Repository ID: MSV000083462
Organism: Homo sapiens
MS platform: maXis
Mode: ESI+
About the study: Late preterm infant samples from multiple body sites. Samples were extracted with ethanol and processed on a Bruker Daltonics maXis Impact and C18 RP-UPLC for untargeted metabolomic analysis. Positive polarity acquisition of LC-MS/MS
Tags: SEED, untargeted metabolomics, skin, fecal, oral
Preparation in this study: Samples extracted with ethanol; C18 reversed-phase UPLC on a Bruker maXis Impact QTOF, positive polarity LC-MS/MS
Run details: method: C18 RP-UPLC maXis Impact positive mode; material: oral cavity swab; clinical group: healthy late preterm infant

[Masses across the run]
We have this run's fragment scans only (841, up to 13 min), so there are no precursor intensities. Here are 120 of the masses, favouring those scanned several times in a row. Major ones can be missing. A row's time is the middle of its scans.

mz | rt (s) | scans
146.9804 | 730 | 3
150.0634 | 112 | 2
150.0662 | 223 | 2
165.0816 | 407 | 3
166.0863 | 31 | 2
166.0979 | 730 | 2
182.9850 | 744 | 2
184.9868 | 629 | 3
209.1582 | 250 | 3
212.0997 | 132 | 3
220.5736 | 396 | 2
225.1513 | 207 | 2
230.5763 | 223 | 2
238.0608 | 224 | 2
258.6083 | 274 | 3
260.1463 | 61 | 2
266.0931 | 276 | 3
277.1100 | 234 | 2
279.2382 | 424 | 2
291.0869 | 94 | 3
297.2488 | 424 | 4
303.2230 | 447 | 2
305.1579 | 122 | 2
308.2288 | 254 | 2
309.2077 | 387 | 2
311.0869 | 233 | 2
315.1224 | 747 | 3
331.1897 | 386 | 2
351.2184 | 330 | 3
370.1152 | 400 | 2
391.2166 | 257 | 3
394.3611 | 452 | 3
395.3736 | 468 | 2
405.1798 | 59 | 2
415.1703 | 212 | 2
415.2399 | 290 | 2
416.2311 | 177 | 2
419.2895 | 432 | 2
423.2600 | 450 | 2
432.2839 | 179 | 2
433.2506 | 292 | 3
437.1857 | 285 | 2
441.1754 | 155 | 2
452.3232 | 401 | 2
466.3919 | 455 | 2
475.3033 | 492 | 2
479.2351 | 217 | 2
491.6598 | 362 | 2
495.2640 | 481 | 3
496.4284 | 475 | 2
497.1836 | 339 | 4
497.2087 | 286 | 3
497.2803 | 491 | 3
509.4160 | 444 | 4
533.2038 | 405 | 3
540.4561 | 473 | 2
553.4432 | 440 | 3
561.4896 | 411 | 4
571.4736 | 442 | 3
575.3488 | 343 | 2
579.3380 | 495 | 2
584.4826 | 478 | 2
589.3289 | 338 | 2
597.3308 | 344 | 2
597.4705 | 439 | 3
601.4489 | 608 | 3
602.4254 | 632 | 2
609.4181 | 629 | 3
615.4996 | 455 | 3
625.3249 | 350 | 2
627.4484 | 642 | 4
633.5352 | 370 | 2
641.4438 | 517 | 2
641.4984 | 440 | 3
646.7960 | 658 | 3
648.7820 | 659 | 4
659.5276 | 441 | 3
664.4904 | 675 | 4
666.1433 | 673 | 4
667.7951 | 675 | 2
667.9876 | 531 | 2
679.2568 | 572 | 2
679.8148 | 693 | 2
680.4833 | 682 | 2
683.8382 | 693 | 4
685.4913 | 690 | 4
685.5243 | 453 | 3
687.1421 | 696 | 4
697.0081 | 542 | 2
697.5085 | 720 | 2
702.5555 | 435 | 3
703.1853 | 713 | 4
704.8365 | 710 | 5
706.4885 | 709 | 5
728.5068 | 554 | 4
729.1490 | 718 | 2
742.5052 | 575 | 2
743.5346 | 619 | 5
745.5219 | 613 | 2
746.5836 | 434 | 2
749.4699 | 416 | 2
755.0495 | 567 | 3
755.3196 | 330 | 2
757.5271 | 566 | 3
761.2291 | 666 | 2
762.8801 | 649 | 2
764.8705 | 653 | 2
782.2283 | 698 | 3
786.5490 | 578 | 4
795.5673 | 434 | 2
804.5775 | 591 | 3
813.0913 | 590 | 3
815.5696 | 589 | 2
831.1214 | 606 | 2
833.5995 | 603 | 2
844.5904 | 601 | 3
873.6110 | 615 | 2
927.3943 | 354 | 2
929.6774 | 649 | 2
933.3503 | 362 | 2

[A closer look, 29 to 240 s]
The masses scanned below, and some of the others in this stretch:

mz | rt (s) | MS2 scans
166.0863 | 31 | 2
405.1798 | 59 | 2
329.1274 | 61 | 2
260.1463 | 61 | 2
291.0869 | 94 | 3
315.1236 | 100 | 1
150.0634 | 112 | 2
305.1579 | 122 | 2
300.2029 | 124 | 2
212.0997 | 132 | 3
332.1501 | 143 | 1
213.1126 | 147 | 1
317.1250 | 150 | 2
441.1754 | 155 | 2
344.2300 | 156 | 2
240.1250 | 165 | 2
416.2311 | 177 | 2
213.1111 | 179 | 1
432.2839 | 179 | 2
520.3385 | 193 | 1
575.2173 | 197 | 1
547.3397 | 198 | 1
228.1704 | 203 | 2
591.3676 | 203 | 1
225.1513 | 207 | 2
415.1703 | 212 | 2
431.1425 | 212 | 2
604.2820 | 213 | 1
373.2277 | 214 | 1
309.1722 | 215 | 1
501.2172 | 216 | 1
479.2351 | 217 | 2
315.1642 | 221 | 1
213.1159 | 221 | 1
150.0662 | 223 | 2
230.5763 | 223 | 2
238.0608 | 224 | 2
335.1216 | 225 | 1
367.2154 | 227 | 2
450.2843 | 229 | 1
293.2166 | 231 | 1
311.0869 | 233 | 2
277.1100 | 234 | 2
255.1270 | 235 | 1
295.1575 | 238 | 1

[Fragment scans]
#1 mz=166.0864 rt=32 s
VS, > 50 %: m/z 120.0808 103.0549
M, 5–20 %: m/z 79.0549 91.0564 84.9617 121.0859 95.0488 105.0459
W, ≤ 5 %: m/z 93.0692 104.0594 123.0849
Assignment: C9H11NO2, seen as [M+H]+. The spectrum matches Phenylalanine, NC(Cc1ccccc1)C(=O)O (MSI level 2).
Fragment ions:
79.0549: C6H7+ (piece *c1ccccc1)
91.0564: C7H7+ benzyl/tropylium
93.0692: C7H9+ (piece *Cc1ccccc1)
95.0488: C6H7O+ loss of C3H5NO
103.0549: C8H7+ loss of CH5NO2
120.0808: C8H10N+ phenylalanine immonium

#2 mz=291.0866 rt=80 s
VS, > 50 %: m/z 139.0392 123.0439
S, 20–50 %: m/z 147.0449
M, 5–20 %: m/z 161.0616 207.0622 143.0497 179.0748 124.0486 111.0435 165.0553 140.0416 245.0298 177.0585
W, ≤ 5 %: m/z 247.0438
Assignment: [M+H]+ of epicatechin (C15H14O6); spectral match. Oc1cc(O)c2c(c1)OC(c1ccc(O)c(O)c1)C(O)C2 The spectrum does not separate it from 3`,4,4`,5,7-Pentahydroxyflavan (Oc1cc(O)c2c(c1)OC(c1ccc(O)c(O)c1)CC2O).
Fragment ions:
123.0439: C7H7O2+
139.0392: C7H7O3+
143.0497: C10H7O+
147.0449: C9H7O2+
161.0616: C10H9O2+
165.0553: C9H9O3+

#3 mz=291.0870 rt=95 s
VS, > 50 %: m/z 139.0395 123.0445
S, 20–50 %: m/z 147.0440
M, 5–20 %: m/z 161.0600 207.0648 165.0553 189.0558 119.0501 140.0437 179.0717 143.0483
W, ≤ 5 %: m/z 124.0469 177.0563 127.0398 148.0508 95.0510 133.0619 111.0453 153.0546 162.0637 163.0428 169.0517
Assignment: Neutral formula C15H14O6 ([M+H]+); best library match epicatechin, SMILES Oc1cc(O)c2c(c1)OC(c1ccc(O)c(O)c1)C(O)C2. Ambiguous: 3`,4,4`,5,7-Pentahydroxyflavan (Oc1cc(O)c2c(c1)OC(c1ccc(O)c(O)c1)CC2O) fits too. Belongs to Phenylpropanoids and polyketides / Flavonoids.
Fragment ions:
111.0453: C6H7O2+
119.0501: C8H7O+
123.0445: C7H7O2+
127.0398: C6H7O3+
139.0395: C7H7O3+
143.0483: C10H7O+
147.0440: C9H7O2+
153.0546: C8H9O3+
161.0600: C10H9O2+
165.0553: C9H9O3+
177.0563: C10H9O3+
179.0717: C10H11O3+
189.0558: C11H9O3+
207.0648: C11H11O4+ loss of C4H4O2

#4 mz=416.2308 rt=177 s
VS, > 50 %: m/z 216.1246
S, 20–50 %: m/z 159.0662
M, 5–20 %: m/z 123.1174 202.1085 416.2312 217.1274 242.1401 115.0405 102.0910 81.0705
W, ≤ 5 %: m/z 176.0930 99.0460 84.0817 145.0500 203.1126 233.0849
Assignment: Likely formula C20H33NO8 ([M+H]+, ion C20H34NO8+). (p = 0.98).
Structure candidates for C20H33NO8 [M+H]+, most likely first:
COC(=O)CCC(=O)OCCN1C(C)(C)CC(OC(=O)CCC(=O)O)CC1(C)C (in silico), p=17%
other, p=83%
Fragment ions:
81.0705: C6H9+
99.0460: C5H7O2+
102.0910: C5H12NO+
115.0405: C5H7O3+
123.1174: C9H15+
159.0662: C7H11O4+
176.0930: C7H14NO4+
202.1085: C9H16NO4+
216.1246: C10H18NO4+
242.1401: C12H20NO4+
416.2312: C20H34NO8+ precursor

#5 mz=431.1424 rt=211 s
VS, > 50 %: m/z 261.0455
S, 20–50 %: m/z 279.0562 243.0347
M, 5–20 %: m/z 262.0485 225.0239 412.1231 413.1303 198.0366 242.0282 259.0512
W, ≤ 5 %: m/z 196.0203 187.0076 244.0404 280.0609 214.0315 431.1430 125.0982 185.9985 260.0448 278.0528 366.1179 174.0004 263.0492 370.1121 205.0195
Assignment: Likely metal adduct ion. (p = 0.59)

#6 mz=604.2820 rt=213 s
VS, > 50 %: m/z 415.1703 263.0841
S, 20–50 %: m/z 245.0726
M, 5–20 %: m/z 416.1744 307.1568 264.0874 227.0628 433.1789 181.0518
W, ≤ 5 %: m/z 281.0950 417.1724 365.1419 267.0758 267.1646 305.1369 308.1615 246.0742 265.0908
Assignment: Tentative composition C30H39N5NaO7+. Another ion of the same compound would help confirm this. (p = 0.65)

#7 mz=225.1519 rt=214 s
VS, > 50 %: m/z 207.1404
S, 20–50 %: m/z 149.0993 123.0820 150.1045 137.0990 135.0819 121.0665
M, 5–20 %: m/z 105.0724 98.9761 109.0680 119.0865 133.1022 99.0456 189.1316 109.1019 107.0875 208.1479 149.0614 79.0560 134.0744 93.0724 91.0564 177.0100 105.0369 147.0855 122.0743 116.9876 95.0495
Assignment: Likely formula C13H20O3 ([M+H]+, ion C13H21O3+). A better scan would help confirm this. (p = 0.85).
Fragment ions:
79.0560: C6H7+
91.0564: C7H7+
95.0495: C6H7O+
99.0456: C5H7O2+
107.0875: C8H11+
109.1019: C8H13+
119.0865: C9H11+
121.0665: C8H9O+
123.0820: C8H11O+
133.1022: C10H13+ loss of C3H8O3
135.0819: C9H11O+ loss of C4H10O2
207.1404: C13H19O2+ loss of H2O

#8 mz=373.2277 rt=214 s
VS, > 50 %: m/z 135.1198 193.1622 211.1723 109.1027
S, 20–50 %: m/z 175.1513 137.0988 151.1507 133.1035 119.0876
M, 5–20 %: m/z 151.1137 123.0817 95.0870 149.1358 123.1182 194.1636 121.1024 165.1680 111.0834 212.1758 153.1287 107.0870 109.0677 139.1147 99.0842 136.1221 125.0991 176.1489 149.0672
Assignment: Composition C19H33O7+; not identified further. A better scan would help confirm this. Much of the strong signal is not assigned to this ion.

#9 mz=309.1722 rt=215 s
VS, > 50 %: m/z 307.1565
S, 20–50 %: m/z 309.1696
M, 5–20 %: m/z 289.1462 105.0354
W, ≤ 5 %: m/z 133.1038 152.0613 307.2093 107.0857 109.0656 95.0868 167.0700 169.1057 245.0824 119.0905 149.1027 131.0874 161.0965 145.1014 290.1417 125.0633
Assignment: Tentative composition C15H26NaO5+. A better scan would help confirm this. Much of the strong signal is not assigned to this ion.

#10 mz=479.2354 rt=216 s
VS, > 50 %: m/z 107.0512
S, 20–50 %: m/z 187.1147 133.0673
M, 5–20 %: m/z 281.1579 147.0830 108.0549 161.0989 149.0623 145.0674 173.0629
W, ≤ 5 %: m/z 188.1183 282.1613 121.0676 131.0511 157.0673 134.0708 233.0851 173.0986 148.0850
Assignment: Tentative composition C25H35O9+. A better scan would help confirm this. (p = 0.75).
Structure candidates for C25H34O9 [M+H]+, most likely first:
OCC1OC(OC(CCc2ccc(O)cc2)CC(O)CCc2ccc(O)cc2)C(O)C(O)C1O, p=14%
other, p=86%
Fragment ions:
107.0512: C7H7O+

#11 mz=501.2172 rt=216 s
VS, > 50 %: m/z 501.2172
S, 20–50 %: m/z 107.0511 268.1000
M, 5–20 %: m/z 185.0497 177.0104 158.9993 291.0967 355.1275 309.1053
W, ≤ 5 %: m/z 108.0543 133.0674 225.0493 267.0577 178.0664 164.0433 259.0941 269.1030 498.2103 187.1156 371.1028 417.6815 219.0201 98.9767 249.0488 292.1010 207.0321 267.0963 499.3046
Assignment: Composition C25H34NaO9+; not identified further. Another ion of the same compound would help confirm this.

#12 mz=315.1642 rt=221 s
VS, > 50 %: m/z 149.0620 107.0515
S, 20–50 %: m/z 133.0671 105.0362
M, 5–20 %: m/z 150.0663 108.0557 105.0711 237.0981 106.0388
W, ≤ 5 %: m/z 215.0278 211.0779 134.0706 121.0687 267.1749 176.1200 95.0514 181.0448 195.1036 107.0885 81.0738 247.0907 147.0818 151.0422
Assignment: Likely Platyphyllonol, O=C(CCc1ccc(O)cc1)CC(O)CCc1ccc(O)cc1 or a close isomer (C19H22O4, [M+H]+). A better scan would help confirm this. (p = 0.72).
Structure candidates for C19H22O4 [M+H]+, most likely first:
Platyphyllonol, O=C(CCc1ccc(O)cc1)CC(O)CCc1ccc(O)cc1, p=34%
other, p=66%
Fragment ions:
105.0711: C8H9+
107.0515: C7H7O+
133.0671: C9H9O+
149.0620: C9H9O2+

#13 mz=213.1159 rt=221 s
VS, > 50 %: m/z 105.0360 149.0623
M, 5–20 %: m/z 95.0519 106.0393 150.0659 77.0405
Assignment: Tentative composition C11H17O4+. A better scan would help confirm this. Much of the strong signal is not assigned to this ion.

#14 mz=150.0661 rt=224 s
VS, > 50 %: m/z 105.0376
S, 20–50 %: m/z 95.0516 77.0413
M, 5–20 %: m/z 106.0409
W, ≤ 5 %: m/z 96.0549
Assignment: Tentative composition C7H8N3O+. A better scan would help confirm this. Much of the strong signal is not assigned to this ion.

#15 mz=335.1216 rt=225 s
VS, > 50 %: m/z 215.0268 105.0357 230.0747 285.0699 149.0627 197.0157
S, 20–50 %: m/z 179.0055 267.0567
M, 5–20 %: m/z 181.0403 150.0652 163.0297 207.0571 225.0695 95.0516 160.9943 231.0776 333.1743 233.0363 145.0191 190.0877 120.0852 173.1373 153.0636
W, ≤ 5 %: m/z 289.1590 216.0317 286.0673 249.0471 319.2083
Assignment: Likely metal adduct ion. (p = 0.66)

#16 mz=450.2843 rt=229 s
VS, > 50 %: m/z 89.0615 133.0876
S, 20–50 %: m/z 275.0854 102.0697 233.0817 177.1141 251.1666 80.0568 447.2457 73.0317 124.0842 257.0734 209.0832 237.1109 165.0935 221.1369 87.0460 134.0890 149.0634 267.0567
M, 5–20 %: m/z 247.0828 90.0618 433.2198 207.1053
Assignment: By mass alone: 89.0615 C4H9O2+, 87.0460 C4H7O2+.

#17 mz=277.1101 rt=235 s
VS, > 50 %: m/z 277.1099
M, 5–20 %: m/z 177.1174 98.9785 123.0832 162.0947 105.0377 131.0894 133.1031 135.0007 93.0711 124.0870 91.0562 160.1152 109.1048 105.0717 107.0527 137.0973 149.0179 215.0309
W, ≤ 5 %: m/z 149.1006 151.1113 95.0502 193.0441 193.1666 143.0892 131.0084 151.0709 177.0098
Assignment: Tentative composition C15H17O5+. A better scan would help confirm this.

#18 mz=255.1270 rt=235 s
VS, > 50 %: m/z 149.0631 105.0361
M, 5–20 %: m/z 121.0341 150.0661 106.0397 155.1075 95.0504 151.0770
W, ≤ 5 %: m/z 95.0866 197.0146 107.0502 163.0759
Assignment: Tentative composition C13H19O5+. A better scan would help confirm this. Much of the strong signal is not assigned to this ion.

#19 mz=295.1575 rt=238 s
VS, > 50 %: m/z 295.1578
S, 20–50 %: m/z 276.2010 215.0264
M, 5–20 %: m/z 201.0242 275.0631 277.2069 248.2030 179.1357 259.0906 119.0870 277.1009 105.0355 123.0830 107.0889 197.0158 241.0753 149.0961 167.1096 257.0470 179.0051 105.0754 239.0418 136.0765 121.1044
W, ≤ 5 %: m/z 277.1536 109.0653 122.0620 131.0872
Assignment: Unknown.

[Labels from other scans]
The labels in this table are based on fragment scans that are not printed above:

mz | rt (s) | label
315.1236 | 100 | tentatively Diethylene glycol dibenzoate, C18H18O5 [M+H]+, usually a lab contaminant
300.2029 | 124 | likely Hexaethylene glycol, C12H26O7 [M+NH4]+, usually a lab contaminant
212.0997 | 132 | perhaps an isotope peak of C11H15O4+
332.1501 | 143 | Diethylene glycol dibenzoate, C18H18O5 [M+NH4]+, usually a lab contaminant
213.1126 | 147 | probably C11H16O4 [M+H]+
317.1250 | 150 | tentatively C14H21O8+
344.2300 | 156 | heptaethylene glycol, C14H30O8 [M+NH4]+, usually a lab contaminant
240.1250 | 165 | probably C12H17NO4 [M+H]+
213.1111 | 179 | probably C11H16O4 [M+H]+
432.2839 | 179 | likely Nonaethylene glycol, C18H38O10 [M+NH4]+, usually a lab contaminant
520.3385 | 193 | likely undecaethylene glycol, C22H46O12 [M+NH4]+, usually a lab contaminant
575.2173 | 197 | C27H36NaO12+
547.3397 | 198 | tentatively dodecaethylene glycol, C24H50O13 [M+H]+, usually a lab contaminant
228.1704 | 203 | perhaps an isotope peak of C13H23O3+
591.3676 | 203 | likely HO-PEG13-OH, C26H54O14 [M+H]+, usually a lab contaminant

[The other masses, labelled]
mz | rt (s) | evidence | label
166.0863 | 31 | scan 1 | putatively Phenylalanine, C9H11NO2 [M+H]+
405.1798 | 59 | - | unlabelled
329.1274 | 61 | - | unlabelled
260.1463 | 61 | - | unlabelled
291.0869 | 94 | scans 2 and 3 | putatively epicatechin or an isomer, C15H14O6 [M+H]+
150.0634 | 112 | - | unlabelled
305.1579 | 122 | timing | probably [M+Na]+ of the molecule that gives 300.2029 (likely Hexaethylene glycol), usually a lab contaminant
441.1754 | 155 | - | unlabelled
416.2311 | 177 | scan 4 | probably C20H33NO8 [M+H]+
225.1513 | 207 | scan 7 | probably C13H20O3 [M+H]+
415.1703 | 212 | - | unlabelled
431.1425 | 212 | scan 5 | probably a metal adduct ion
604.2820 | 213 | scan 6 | tentatively C30H39N5NaO7+
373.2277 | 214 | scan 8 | probably C19H33O7+ (the spectrum may be mixed)
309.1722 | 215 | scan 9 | tentatively C15H26NaO5+ (the spectrum may be mixed)
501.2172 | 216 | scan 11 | probably C25H34NaO9+
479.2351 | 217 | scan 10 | tentatively C25H35O9+
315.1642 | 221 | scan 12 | likely Platyphyllonol or an isomer, C19H22O4 [M+H]+
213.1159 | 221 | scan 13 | tentatively C11H17O4+ (the spectrum may be mixed)
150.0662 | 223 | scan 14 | tentatively C7H8N3O+ (the spectrum may be mixed)
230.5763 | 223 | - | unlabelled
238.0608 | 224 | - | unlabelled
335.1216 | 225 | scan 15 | probably a metal adduct ion
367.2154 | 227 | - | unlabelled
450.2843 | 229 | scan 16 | unlabelled
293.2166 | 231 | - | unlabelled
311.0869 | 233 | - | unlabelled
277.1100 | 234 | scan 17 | tentatively C15H17O5+
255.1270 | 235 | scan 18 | tentatively C13H19O5+ (the spectrum may be mixed)
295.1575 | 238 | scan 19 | unlabelled

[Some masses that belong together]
- At 124 s, 2 masses probably come from one molecule, likely Hexaethylene glycol (C12H26O7), usually a lab contaminant: 300.2029 [M+NH4]+ and 305.1579 [M+Na]+.